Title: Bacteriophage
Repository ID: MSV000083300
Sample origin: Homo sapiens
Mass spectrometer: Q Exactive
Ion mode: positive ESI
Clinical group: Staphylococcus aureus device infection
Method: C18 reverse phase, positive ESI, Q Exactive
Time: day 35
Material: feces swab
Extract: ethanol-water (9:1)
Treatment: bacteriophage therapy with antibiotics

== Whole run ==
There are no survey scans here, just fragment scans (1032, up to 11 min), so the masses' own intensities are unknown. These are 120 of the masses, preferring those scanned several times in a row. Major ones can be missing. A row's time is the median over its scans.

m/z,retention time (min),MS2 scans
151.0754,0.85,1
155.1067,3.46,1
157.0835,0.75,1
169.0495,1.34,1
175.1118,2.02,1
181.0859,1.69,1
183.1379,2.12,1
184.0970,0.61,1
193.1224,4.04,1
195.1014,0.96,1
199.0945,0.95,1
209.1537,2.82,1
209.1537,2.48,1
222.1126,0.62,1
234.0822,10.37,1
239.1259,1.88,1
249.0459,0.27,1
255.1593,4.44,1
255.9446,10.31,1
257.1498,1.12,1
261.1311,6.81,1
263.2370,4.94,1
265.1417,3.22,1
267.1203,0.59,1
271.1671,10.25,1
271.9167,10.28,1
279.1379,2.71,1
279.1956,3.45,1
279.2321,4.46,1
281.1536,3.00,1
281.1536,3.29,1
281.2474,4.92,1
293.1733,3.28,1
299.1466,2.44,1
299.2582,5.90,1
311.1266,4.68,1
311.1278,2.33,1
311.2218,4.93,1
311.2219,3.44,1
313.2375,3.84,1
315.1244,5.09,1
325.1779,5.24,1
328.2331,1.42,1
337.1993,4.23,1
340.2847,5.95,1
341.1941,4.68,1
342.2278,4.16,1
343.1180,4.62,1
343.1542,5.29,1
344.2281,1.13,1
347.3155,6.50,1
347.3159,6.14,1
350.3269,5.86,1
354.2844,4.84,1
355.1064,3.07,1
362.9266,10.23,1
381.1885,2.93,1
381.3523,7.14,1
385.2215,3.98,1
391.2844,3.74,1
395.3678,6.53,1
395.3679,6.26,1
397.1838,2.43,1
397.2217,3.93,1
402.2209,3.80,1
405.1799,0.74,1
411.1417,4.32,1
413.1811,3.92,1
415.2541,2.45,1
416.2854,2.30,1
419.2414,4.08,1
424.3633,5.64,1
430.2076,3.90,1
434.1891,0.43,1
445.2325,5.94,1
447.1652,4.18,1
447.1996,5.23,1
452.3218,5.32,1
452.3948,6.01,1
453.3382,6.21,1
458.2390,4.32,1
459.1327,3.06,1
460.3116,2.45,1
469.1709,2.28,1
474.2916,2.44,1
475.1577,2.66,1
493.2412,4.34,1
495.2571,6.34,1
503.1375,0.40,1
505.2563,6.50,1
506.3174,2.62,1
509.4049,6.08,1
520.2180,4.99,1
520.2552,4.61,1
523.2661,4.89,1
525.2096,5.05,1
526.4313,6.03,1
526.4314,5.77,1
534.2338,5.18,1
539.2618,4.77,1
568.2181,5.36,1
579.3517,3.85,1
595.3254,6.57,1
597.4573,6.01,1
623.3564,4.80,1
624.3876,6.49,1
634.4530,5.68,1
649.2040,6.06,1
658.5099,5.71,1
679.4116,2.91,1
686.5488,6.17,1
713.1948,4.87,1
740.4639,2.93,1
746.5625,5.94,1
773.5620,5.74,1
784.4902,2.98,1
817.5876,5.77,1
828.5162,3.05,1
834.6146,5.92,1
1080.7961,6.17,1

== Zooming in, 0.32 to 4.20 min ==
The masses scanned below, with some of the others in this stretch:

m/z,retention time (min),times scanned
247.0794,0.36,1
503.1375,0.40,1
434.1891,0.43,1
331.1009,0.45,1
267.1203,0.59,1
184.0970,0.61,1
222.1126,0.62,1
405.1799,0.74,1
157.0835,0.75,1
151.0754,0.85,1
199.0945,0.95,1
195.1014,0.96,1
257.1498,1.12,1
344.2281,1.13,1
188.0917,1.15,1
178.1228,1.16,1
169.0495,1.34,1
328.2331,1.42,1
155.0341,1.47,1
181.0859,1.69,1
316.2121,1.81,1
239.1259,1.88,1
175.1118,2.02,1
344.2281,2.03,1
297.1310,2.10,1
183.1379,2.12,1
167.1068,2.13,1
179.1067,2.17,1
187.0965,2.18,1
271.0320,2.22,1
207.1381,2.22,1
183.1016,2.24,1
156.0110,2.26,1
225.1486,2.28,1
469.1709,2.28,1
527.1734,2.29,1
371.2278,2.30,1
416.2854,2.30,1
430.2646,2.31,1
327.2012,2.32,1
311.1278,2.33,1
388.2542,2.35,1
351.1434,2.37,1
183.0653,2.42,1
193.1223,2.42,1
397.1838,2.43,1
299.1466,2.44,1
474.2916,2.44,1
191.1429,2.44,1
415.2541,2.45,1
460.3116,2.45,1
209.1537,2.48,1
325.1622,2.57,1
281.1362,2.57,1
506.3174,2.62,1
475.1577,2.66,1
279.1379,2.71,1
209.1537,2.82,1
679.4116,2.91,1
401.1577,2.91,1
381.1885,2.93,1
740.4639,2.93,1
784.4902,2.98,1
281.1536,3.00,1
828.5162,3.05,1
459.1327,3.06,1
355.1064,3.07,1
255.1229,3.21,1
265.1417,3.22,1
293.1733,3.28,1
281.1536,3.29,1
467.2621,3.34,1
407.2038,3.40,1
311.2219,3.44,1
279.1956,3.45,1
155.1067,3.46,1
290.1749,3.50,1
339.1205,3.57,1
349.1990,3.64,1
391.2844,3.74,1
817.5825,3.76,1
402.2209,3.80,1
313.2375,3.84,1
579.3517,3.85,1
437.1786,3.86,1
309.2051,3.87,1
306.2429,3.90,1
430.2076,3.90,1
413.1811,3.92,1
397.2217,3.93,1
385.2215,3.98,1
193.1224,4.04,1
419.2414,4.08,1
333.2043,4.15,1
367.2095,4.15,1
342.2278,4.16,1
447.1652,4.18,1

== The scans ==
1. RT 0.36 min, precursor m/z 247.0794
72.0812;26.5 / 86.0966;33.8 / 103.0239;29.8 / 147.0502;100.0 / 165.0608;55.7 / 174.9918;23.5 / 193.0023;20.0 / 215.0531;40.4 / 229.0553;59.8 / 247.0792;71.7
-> Losses from the precursor: CH4O to 215.0531. Fragments with one fitting formula: 72.0812 C4H10N+. No confident formula. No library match.

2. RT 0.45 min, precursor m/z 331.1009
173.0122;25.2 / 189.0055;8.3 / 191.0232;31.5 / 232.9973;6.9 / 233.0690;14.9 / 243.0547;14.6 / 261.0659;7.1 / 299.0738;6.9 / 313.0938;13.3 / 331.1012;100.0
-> Losses from the precursor: CH4O to 299.0738. No confident formula. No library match.

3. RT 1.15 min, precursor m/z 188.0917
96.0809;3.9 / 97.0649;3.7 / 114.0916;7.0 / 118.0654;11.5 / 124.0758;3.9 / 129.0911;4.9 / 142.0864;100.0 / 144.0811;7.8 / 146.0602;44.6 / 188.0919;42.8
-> C8H14NO4+; most likely C8H13NO4 as [M+H]+. No structure assigned. Estimated probability 0.89. Likely class: Carboxylic acids and derivatives.
Candidates for C8H13NO4 [M+H]+, with the chance of each: 7% CCC(C(=O)O)N1CCC(O)C1=O (in silico); 3% 2-[(2R,5R)-2,5-dimethyl-3-oxomorpholin-4-yl]acetic acid, CC1OCC(C)N(CC(=O)O)C1=O; 90% other
Peak assignments: 114.0916: C6H12NO+ (loss of C2H2O3); 129.0911: C7H13O2+ (loss of CHNO2); 142.0864: C7H12NO2+ (loss of CH2O2); 188.0919: C8H14NO4+ precursor

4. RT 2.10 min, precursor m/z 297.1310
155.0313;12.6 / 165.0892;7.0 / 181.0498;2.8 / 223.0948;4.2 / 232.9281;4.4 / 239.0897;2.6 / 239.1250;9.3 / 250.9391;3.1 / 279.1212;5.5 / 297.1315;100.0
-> C13H22NaO6+; most likely C13H22O6 as [M+Na]+. No structure assigned. Estimated probability 0.96.
Peak assignments: 155.0313: C5H8NaO4+ (loss of C8H14O2); 165.0892: C8H14NaO2+ (loss of C5H8O4); 223.0948: C10H16NaO4+ (loss of C3H6O2); 239.0897: C10H16NaO5+ (loss of C3H6O); 239.1250: C11H20NaO4+ (loss of C2H2O2); 279.1212: C13H20NaO5+ (loss of H2O); 297.1315: C13H22NaO6+ precursor

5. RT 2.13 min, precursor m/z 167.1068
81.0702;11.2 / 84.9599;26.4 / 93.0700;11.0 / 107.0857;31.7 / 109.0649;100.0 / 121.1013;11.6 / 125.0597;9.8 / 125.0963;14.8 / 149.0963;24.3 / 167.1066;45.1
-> The ion is C10H15O2+. Estimated probability 1.00.
Peak assignments: 81.0702: C6H9+ (loss of C4H6O2); 93.0700: C7H9+ (loss of C3H6O2); 107.0857: C8H11+ (loss of C2H4O2); 109.0649: C7H9O+ (loss of C3H6O); 121.1013: C9H13+ (loss of CH2O2); 125.0597: C7H9O2+ (loss of C3H6); 125.0963: C8H13O+ (loss of C2H2O); 149.0963: C10H13O+ (loss of H2O); 167.1066: C10H15O2+ precursor

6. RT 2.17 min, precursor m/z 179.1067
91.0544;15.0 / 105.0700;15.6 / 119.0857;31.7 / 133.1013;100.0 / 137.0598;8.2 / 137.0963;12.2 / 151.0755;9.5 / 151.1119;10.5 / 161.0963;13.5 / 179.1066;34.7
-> The ion is C11H15O2+. Estimated probability 1.00.
Peak assignments: 91.0544: C7H7+ (loss of C4H8O2); 105.0700: C8H9+ (loss of C3H6O2); 119.0857: C9H11+ (loss of C2H4O2); 133.1013: C10H13+ (loss of CH2O2); 137.0598: C8H9O2+ (loss of C3H6); 137.0963: C9H13O+ (loss of C2H2O); 151.0755: C9H11O2+ (loss of C2H4); 151.1119: C10H15O+ (loss of CO); 161.0963: C11H13O+ (loss of H2O); 179.1066: C11H15O2+ precursor

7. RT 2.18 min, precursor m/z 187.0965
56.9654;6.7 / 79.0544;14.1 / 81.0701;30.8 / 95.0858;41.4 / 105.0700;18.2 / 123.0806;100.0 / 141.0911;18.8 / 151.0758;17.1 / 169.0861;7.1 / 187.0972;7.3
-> C9H15O4+; most likely C9H14O4 as [M+H]+. No structure assigned. Estimated probability 0.91.
Peak assignments: 79.0544: C6H7+ (loss of C3H8O4); 81.0701: C6H9+ (loss of C3H6O4); 95.0858: C7H11+ (loss of C2H4O4); 105.0700: C8H9+; 123.0806: C8H11O+ (loss of CH2O2 + H2O); 141.0911: C8H13O2+ (loss of CH2O2); 151.0758: C9H11O2+ (loss of 2 H2O); 169.0861: C9H13O3+ (loss of H2O); 187.0972: C9H15O4+ precursor

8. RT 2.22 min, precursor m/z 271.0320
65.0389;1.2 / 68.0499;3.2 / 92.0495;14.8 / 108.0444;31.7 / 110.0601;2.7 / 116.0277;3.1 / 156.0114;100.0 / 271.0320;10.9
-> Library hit: sulfamethizole; C9H10N4O2S2; [M+H]+; Cc1nnc(NS(=O)(=O)c2ccc(N)cc2)s1. (Benzene and substituted derivatives).
Peak assignments: 92.0495: C6H6N+ (*c1ccc(N)cc1); 108.0444: C6H6NO+ (loss of C3H5N3OS2); 110.0601: C6H8NO+ (loss of C3H3N3OS2); 116.0277: C3H6N3S+ (loss of C6H5NO2S); 156.0114: C6H6NO2S+ (*S(=O)(=O)c1ccc(N)cc1); 271.0320: C9H11N4O2S2+ precursor

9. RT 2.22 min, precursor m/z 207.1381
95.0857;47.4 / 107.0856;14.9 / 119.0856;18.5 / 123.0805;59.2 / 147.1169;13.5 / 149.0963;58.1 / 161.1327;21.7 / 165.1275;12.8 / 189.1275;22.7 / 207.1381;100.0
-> The ion is C13H19O2+. Estimated probability 1.00.
Peak assignments: 95.0857: C7H11+ (loss of C6H8O2); 107.0856: C8H11+ (loss of C5H8O2); 119.0856: C9H11+ (loss of C4H8O2); 123.0805: C8H11O+ (loss of C5H8O); 147.1169: C11H15+ (loss of C2H4O2); 149.0963: C10H13O+ (loss of C3H6O); 161.1327: C12H17+ (loss of CH2O2); 165.1275: C11H17O+ (loss of C2H2O); 189.1275: C13H17O+ (loss of H2O); 207.1381: C13H19O2+ precursor

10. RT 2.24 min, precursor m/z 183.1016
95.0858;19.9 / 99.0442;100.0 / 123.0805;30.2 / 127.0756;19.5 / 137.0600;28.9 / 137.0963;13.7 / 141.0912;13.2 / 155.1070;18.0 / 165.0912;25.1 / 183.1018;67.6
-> The ion is C10H15O3+. Estimated probability 0.97.
Peak assignments: 95.0858: C7H11+ (loss of C3H4O3); 99.0442: C5H7O2+ (loss of C5H8O); 123.0805: C8H11O+ (loss of C2H4O2); 127.0756: C7H11O2+ (loss of C3H4O); 137.0600: C8H9O2+ (loss of C2H6O); 137.0963: C9H13O+ (loss of CH2O2); 141.0912: C8H13O2+ (loss of C2H2O); 155.1070: C9H15O2+ (loss of CO); 165.0912: C10H13O2+ (loss of H2O); 183.1018: C10H15O3+ precursor

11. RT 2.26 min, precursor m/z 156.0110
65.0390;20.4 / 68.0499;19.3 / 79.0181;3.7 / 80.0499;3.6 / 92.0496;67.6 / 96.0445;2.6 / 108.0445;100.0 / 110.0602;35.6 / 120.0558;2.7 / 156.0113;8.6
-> [M+H-H2O]+ of C6H7NO3S: Sulfanilic acid, Nc1ccc(S(=O)(=O)O)cc1. Estimated probability 0.99. Likely class: Benzene and substituted derivatives.
Candidates for C6H7NO3S [M+H-H2O]+, with the chance of each: 99% Sulfanilic acid, Nc1ccc(S(=O)(=O)O)cc1; 1% other
Peak assignments: 65.0390: C5H5+ (loss of CHNO2S); 68.0499: C4H6N+ (loss of C2O2S); 92.0496: C6H6N+ (*c1ccc(N)cc1); 108.0445: C6H6NO+ (loss of OS); 156.0113: C6H6NO2S+ precursor

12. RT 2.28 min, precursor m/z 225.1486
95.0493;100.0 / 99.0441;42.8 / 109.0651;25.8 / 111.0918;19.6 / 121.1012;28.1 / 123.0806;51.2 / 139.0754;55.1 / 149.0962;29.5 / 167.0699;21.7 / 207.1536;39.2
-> The ion is C13H21O3+. Estimated probability 1.00.
Peak assignments: 95.0493: C6H7O+ (loss of C7H14O2); 99.0441: C5H7O2+ (loss of C8H14O); 109.0651: C7H9O+ (loss of C6H12O2); 121.1012: C9H13+ (loss of C4H8O3); 123.0806: C8H11O+ (loss of C5H10O2); 139.0754: C8H11O2+ (loss of C5H10O); 149.0962: C10H13O+ (loss of C3H8O2); 167.0699: C9H11O3+ (loss of C4H10)

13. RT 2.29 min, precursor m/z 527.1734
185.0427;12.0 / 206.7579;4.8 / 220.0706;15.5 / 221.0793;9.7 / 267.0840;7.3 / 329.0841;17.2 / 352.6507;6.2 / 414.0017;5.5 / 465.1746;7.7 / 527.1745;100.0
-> C22H32NaO13+; most likely C22H32O13 as [M+Na]+. No structure assigned. Estimated probability 0.94. Likely class: Saccharolipids.
Candidates for C22H32O13 [M+Na]+, with the chance of each: 20% COc1cc(CC(O)CO)ccc1OC1OC(COC(=O)CC(C)(O)CC(=O)O)C(O)C(O)C1O (in silico); 80% other
Peak assignments: 185.0427: C6H10NaO5+; 220.0706: C10H13NaO4+•; 221.0793: C10H14NaO4+; 267.0840: C11H16NaO6+; 329.0841: C12H18NaO9+ (loss of C10H14O4); 465.1746: C21H30NaO10+ (loss of CH2O3); 527.1745: C22H32NaO13+ precursor

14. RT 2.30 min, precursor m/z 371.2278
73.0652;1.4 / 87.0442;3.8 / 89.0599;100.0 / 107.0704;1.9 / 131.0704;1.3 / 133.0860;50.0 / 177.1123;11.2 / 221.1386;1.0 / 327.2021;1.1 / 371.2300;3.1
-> The ion is C16H35O9+. Estimated probability 0.99. Likely class: Organooxygen compounds.
Peak assignments: 89.0599: C4H9O2+; 133.0860: C6H13O3+; 177.1123: C8H17O4+ (loss of C8H18O5); 371.2300: C16H35O9+ precursor

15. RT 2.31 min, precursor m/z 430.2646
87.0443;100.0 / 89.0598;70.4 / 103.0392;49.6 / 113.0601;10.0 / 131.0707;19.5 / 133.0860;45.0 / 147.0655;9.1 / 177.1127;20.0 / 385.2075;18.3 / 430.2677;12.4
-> C18H40NO10+; most likely C18H36O10 as [M+NH4]+. No structure assigned. Estimated probability 0.95.
Candidates for C18H36O10 [M+NH4]+, with the chance of each: 19% CC(=O)OCCOCCOCCOCCOCCOCCOCCOCCO (in silico); 4% OCCOCCOCCOC=COCCOCCOCCOCCOCCO; 77% other
Peak assignments: 87.0443: C4H7O2+; 89.0598: C4H9O2+; 103.0392: C4H7O3+; 113.0601: C6H9O2+; 131.0707: C6H11O3+; 133.0860: C6H13O3+; 147.0655: C6H11O4+; 177.1127: C8H17O4+; 385.2075: C16H33O10+ (loss of C2H7N); 430.2677: C18H40NO10+ precursor

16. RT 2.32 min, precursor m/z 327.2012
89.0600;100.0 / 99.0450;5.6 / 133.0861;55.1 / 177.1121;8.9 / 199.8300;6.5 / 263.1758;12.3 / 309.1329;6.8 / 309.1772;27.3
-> [M+H]+ of C14H30O8: heptaethylene glycol, OCCOCCOCCOCCOCCOCCOCCO. Estimated probability 0.95. Likely class: Organooxygen compounds.
Candidates for C14H30O8 [M+H]+, with the chance of each: 95% heptaethylene glycol, OCCOCCOCCOCCOCCOCCOCCO; 5% other
Peak assignments: 89.0600: C4H9O2+ (*CCOCCO); 99.0450: C5H7O2+; 133.0861: C6H13O3+ (*CCOCCOCCO); 177.1121: C8H17O4+ (*CCOCCOCCOCCO)

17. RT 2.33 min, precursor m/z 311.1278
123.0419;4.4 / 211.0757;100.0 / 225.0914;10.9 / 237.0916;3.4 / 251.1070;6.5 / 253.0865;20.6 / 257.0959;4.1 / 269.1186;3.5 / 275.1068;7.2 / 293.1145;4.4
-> The ion is C19H19O4+. Estimated probability 1.00.
Peak assignments: 211.0757: C14H11O2+ (loss of C5H8O2); 225.0914: C15H13O2+ (loss of C4H6O2); 251.1070: C17H15O2+ (loss of C2H4O2); 253.0865: C16H13O3+ (loss of C3H6O); 257.0959: C19H13O+ (loss of 3 H2O); 275.1068: C19H15O2+ (loss of 2 H2O)

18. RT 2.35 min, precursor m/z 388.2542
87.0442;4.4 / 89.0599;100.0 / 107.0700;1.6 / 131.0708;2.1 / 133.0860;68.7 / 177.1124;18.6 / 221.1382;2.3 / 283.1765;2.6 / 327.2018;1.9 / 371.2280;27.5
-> [M+NH4]+ of C16H34O9: Octaethylene glycol, OCCOCCOCCOCCOCCOCCOCCOCCO. Estimated probability 0.91. Likely class: Organooxygen compounds.
Candidates for C16H34O9 [M+NH4]+, with the chance of each: 91% Octaethylene glycol, OCCOCCOCCOCCOCCOCCOCCOCCO; 9% other
Peak assignments: 87.0442: C4H7O2+; 89.0599: C4H9O2+ (*CCOCCO); 133.0860: C6H13O3+ (*CCOCCOCCO); 177.1124: C8H17O4+ (*CCOCCOCCOCCO); 371.2280: C16H35O9+ (loss of NH3)

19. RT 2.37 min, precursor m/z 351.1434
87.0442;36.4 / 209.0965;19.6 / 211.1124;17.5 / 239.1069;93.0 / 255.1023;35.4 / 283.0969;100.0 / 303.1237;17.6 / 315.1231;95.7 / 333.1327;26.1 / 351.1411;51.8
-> Ion formula probably C18H23O7+. Another ion of the same compound would help confirm this. Estimated probability 0.53.
Peak assignments: 87.0442: C4H7O2+; 209.0965: C15H13O+; 211.1124: C15H15O+ (loss of C3H8O6); 239.1069: C16H15O2+; 255.1023: C16H15O3+; 283.0969: C17H15O4+; 303.1237: C17H19O5+ (loss of CH4O2); 315.1231: C18H19O5+ (loss of 2 H2O); 333.1327: C18H21O6+ (loss of H2O); 351.1411: C18H23O7+ precursor

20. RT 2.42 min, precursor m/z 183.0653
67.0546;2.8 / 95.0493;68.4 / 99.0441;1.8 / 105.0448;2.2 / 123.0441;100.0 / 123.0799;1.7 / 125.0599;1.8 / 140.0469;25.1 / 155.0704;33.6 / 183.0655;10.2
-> [M+H]+, C9H10O4, COc1cc(C=O)cc(OC)c1O, Syringaldehyde [level 2]. (Benzenoids / Phenols).
Peak assignments: 67.0546: C5H7+ (loss of C4H4O4); 95.0493: C6H7O+ (loss of C3H4O3); 123.0441: C7H7O2+ (loss of C2H4O2); 140.0469: C7H8O3+•; 155.0704: C8H11O3+ (loss of CO); 183.0655: C9H11O4+ precursor

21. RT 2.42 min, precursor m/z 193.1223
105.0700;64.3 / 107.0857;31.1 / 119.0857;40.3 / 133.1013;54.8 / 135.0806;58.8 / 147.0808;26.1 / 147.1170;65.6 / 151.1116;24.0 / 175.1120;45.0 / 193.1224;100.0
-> The ion is C12H17O2+. Estimated probability 0.99.
Peak assignments: 105.0700: C8H9+ (loss of C4H8O2); 107.0857: C8H11+ (loss of C4H6O2); 119.0857: C9H11+ (loss of C3H6O2); 133.1013: C10H13+ (loss of C2H4O2); 135.0806: C9H11O+ (loss of C3H6O); 147.0808: C10H11O+ (loss of C2H6O); 147.1170: C11H15+ (loss of CH2O2); 151.1116: C10H15O+ (loss of C2H2O); 175.1120: C12H15O+ (loss of H2O); 193.1224: C12H17O2+ precursor

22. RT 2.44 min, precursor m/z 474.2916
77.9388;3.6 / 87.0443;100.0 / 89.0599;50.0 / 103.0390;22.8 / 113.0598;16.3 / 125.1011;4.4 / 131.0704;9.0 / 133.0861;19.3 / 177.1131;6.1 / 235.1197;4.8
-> C20H44NO11+; most likely C20H40O11 as [M+NH4]+. No structure assigned. Estimated probability 0.97. Likely class: Organooxygen compounds.
Candidates for C20H40O11 [M+NH4]+, with the chance of each: 23% CC(=O)OCCOCCOCCOCCOCCOCCOCCOCCOCCO (in silico); 77% other
Peak assignments: 87.0443: C4H7O2+; 89.0599: C4H9O2+; 103.0390: C4H7O3+; 113.0598: C6H9O2+; 131.0704: C6H11O3+; 133.0861: C6H13O3+; 177.1131: C8H17O4+

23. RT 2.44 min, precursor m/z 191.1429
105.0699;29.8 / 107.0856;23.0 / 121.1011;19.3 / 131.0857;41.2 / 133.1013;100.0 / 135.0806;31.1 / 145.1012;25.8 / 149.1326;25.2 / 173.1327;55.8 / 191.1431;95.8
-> The ion is C13H19O+. Estimated probability 1.00.
Peak assignments: 105.0699: C8H9+ (loss of C5H10O); 107.0856: C8H11+ (loss of C5H8O); 121.1011: C9H13+ (loss of C4H6O); 131.0857: C10H11+ (loss of C3H8O); 133.1013: C10H13+ (loss of C3H6O); 135.0806: C9H11O+ (loss of C4H8); 145.1012: C11H13+ (loss of C2H6O); 149.1326: C11H17+ (loss of C2H2O); 173.1327: C13H17+ (loss of H2O); 191.1431: C13H19O+ precursor

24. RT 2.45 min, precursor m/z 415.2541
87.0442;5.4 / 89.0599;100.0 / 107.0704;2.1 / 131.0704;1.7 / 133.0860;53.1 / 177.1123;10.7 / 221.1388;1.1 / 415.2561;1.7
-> C18H38O10, [M+H]+: Nonaethylene glycol or an isomer (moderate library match). OCCOCCOCCOCCOCCOCCOCCOCCOCCO. Belongs to Organic oxygen compounds / Organooxygen compounds.
Peak assignments: 87.0442: C4H7O2+; 89.0599: C4H9O2+; 107.0704: C4H11O3+; 131.0704: C6H11O3+; 133.0860: C6H13O3+; 177.1123: C8H17O4+; 221.1388: C10H21O5+ (loss of C8H18O5); 415.2561: C18H39O10+ precursor

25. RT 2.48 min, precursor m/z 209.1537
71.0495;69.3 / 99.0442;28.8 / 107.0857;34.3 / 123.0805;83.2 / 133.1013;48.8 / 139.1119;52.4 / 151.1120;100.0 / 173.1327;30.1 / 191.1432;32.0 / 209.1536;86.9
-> C13H21O2+; most likely C13H20O2 as [M+H]+. No structure assigned. Estimated probability 0.75.
Candidates for C13H20O2 [M+H]+, with the chance of each: 8% CC(=O)C=CC12OC1(C)CCCC2(C)C; 4% 2,4,4-Trimethyl-3-(3-oxobutyl)cyclohex-2-enone, CC(=O)CCC1=C(C)C(=O)CCC1(C)C; 88% other
Peak assignments: 71.0495: C4H7O+ (loss of C9H14O); 99.0442: C5H7O2+ (loss of C8H14); 107.0857: C8H11+ (loss of C5H10O2); 123.0805: C8H11O+ (loss of C5H10O); 133.1013: C10H13+ (loss of C3H8O2); 139.1119: C9H15O+ (loss of C4H6O); 151.1120: C10H15O+ (loss of C3H6O); 173.1327: C13H17+ (loss of 2 H2O); 191.1432: C13H19O+ (loss of H2O); 209.1536: C13H21O2+ precursor

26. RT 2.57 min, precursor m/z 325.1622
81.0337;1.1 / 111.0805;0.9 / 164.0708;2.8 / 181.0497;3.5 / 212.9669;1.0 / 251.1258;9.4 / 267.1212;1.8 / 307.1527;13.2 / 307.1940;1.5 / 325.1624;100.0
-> The ion is C15H26NaO6+. Another ion of the same compound would help confirm this. Estimated probability 0.91.
Peak assignments: 81.0337: C5H5O+; 111.0805: C7H11O+; 251.1258: C12H20NaO4+ (loss of C3H6O2); 267.1212: C12H20NaO5+ (loss of C3H6O); 307.1527: C15H24NaO5+ (loss of H2O); 325.1624: C15H26NaO6+ precursor

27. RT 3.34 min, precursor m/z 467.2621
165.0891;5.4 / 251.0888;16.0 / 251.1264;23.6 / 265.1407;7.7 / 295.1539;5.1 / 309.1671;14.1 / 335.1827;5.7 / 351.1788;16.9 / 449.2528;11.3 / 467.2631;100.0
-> C23H40NaO8+; most likely C23H40O8 as [M+Na]+. No structure assigned. Estimated probability 0.91.
Peak assignments: 165.0891: C8H14NaO2+; 251.0888: C11H16NaO5+; 251.1264: C12H20NaO4+; 265.1407: C13H22NaO4+; 295.1539: C16H23O5+; 309.1671: C15H26NaO5+ (loss of C8H14O3); 335.1827: C17H28NaO5+ (loss of C6H12O3); 351.1788: C17H28NaO6+ (loss of C6H12O2); 449.2528: C23H38NaO7+ (loss of H2O); 467.2631: C23H40NaO8+ precursor

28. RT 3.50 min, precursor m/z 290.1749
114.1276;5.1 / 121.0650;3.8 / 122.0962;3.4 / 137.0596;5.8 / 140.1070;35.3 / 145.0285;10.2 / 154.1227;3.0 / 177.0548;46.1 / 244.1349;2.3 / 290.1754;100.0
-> The ion is C17H24NO3+. Estimated probability 1.00. Likely class: Cinnamic acids and derivatives.
Peak assignments: 114.1276: C7H16N+ (loss of C10H8O3); 121.0650: C8H9O+ (loss of C9H15NO2); 122.0962: C8H12N+ (loss of C9H12O3); 137.0596: C8H9O2+ (loss of C9H15NO); 140.1070: C8H14NO+ (loss of C9H10O2); 145.0285: C9H5O2+ (loss of C8H19NO); 154.1227: C9H16NO+ (loss of C8H8O2); 177.0548: C10H9O3+ (loss of C7H15N); 290.1754: C17H24NO3+ precursor

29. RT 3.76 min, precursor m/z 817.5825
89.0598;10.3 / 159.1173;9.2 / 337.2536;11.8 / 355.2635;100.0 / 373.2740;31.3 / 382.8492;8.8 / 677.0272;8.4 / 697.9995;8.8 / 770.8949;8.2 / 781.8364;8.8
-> The ion is C48H81O10+. Estimated probability 0.97.
Peak assignments: 159.1173: C12H15+; 337.2536: C24H33O+; 355.2635: C24H35O2+; 373.2740: C24H37O3+

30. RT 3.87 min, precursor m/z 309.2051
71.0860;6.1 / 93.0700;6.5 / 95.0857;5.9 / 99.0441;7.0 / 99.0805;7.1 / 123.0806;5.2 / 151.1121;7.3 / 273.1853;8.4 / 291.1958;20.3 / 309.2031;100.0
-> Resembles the [M+H]+ spectrum of FA 18:3;O (m/z 295.2268); the precursor differs by +O -H2. Ion C18H29O4+, neutral C18H28O4. Treat the relationship as a lead only.
Peak assignments: 71.0860: C5H11+; 93.0700: C7H9+; 95.0857: C7H11+; 99.0805: C6H11O+; 123.0806: C8H11O+ (loss of C10H18O3); 151.1121: C10H15O+ (loss of C8H14O3); 273.1853: C18H25O2+ (loss of 2 H2O); 291.1958: C18H27O3+ (loss of H2O); 309.2031: C18H29O4+ precursor

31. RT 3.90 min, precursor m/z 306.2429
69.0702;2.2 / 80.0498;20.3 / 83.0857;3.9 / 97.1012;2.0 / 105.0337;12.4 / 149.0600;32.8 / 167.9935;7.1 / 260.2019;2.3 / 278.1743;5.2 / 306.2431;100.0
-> The ion is C19H32NO2+. Estimated probability 0.99.
Peak assignments: 69.0702: C5H9+; 80.0498: C5H6N+; 83.0857: C6H11+; 97.1012: C7H13+; 105.0337: C7H5O+; 149.0600: C9H9O2+ (loss of C10H23N); 260.2019: C17H26NO+ (loss of C2H6O); 306.2431: C19H32NO2+ precursor

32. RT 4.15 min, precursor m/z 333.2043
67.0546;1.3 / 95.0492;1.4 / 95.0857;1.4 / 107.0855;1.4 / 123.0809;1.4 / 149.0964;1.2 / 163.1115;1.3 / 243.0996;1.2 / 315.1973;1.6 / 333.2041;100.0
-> Ion formula probably C18H30NaO4+. Another ion of the same compound would help confirm this. Estimated probability 0.85.
Peak assignments: 67.0546: C5H7+; 95.0492: C6H7O+; 95.0857: C7H11+; 107.0855: C8H11+; 123.0809: C8H11O+; 149.0964: C10H13O+ (loss of C8H17NaO3); 163.1115: C11H15O+ (loss of C7H15NaO3); 333.2041: C18H30NaO4+ precursor

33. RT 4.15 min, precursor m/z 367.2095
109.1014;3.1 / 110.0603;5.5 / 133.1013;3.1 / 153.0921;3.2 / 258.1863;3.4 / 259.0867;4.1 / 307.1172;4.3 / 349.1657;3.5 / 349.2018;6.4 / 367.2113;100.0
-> Ion formula probably C18H32NaO6+. The call may need more than this one scan. Estimated probability 0.63.
Peak assignments: 109.1014: C8H13+; 133.1013: C10H13+; 153.0921: C9H13O2+; 367.2113: C18H32NaO6+ precursor

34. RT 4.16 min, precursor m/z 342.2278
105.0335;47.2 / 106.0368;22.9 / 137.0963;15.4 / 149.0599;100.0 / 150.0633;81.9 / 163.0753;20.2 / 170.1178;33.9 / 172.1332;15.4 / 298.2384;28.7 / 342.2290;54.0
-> The ion is C18H32NO5+. A better scan would help confirm this. Estimated probability 0.97.
Peak assignments: 105.0335: C7H5O+; 137.0963: C9H13O+; 149.0599: C9H9O2+; 163.0753: C10H11O2+; 170.1178: C9H16NO2+ (loss of C9H16O3); 172.1332: C9H18NO2+ (loss of C9H14O3); 298.2384: C17H32NO3+ (loss of CO2); 342.2290: C18H32NO5+ precursor

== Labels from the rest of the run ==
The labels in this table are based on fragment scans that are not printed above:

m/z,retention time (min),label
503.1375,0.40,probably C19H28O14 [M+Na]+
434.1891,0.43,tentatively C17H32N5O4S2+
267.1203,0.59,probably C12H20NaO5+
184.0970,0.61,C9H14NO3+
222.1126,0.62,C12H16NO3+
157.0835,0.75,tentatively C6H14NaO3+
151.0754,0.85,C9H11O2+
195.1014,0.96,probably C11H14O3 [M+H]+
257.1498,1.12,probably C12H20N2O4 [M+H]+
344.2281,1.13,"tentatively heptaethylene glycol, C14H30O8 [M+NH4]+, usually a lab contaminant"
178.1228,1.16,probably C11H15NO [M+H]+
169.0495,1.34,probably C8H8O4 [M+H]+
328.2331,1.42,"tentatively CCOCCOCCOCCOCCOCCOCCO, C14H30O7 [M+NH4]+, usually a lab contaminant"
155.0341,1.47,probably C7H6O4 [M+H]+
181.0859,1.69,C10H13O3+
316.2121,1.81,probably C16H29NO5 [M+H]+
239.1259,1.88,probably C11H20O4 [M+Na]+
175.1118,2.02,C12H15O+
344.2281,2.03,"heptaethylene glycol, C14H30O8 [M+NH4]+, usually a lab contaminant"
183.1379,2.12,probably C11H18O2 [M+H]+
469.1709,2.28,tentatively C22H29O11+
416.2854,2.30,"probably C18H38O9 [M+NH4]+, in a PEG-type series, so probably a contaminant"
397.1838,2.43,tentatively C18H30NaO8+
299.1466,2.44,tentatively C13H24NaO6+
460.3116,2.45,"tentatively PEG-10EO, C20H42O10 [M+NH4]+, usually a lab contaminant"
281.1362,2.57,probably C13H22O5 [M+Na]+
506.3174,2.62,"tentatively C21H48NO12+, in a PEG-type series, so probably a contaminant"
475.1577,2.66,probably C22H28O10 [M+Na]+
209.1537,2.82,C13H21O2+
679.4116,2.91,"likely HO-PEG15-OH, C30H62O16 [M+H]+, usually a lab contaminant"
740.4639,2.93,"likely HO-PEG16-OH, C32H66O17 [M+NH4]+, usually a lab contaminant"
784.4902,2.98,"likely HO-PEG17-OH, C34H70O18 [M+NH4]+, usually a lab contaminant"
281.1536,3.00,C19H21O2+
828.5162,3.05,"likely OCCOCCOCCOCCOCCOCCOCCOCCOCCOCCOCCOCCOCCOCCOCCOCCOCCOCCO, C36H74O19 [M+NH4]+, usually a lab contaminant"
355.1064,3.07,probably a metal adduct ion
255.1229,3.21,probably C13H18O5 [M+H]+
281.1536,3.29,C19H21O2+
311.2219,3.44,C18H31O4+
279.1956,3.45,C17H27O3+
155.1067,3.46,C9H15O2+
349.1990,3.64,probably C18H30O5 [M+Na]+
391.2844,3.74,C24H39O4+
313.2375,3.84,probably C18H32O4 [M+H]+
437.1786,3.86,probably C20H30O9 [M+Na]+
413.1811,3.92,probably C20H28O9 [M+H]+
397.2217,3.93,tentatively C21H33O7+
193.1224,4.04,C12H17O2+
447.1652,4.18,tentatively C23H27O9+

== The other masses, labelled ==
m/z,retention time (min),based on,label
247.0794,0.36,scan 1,not assigned
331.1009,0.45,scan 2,not assigned
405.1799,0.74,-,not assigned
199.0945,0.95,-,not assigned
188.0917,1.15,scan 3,probably C8H13NO4 [M+H]+
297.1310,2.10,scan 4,probably C13H22O6 [M+Na]+
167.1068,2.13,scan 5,C10H15O2+
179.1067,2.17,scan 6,C11H15O2+
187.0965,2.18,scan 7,probably C9H14O4 [M+H]+
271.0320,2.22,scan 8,"putatively sulfamethizole, C9H10N4O2S2 [M+H]+, often an added standard"
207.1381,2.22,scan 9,C13H19O2+
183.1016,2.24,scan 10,C10H15O3+
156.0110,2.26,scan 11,"Sulfanilic acid, C6H7NO3S [M+H-H2O]+, usually a lab contaminant"
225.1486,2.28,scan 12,C13H21O3+
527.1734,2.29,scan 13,probably C22H32O13 [M+Na]+
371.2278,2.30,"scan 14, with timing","probably [M+H]+ of the molecule that gives 388.2542 (Octaethylene glycol), usually a lab contaminant"
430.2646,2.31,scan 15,probably C18H36O10 [M+NH4]+
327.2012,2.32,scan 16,"heptaethylene glycol, C14H30O8 [M+H]+, usually a lab contaminant"
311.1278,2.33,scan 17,C19H19O4+
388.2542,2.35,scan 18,"Octaethylene glycol, C16H34O9 [M+NH4]+, usually a lab contaminant"
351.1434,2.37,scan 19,tentatively C18H23O7+
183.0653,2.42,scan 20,"putatively Syringaldehyde, C9H10O4 [M+H]+"
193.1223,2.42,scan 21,C12H17O2+
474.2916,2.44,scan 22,probably C20H40O11 [M+NH4]+
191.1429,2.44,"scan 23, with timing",probably [M+H-H2O]+ of the molecule that gives 209.1537 (C13H20O2)
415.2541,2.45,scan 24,"tentatively Nonaethylene glycol or an isomer, C18H38O10 [M+H]+, usually a lab contaminant"
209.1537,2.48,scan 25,probably C13H20O2 [M+H]+
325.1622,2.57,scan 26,probably C15H26NaO6+
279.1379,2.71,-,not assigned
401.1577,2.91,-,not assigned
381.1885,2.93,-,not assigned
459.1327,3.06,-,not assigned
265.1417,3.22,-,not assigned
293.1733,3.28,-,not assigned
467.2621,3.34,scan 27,probably C23H40O8 [M+Na]+
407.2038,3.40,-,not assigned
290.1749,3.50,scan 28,C17H24NO3+
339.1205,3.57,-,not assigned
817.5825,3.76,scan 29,C48H81O10+
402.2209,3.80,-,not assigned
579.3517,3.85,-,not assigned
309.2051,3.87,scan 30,probably C18H28O4 [M+H]+
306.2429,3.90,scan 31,C19H32NO2+
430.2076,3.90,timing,probably [M+NH4]+ of the molecule that gives 413.1811 (C20H28O9)
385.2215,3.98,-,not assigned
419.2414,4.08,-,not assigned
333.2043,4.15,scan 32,tentatively C18H30NaO4+
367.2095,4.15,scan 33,tentatively C18H32NaO6+
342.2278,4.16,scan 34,probably C18H32NO5+

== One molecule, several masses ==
- At 2.35 min, 2 masses probably come from one molecule, Octaethylene glycol (C16H34O9), usually a lab contaminant: 388.2542 [M+NH4]+ and 371.2278 [M+H]+.
- At 2.48 min, 2 masses probably come from one molecule, C13H20O2: 209.1537 [M+H]+ and 191.1429 [M+H-H2O]+.
- At 3.92 min, 2 masses probably come from one molecule, C20H28O9: 413.1811 [M+H]+ and 430.2076 [M+NH4]+.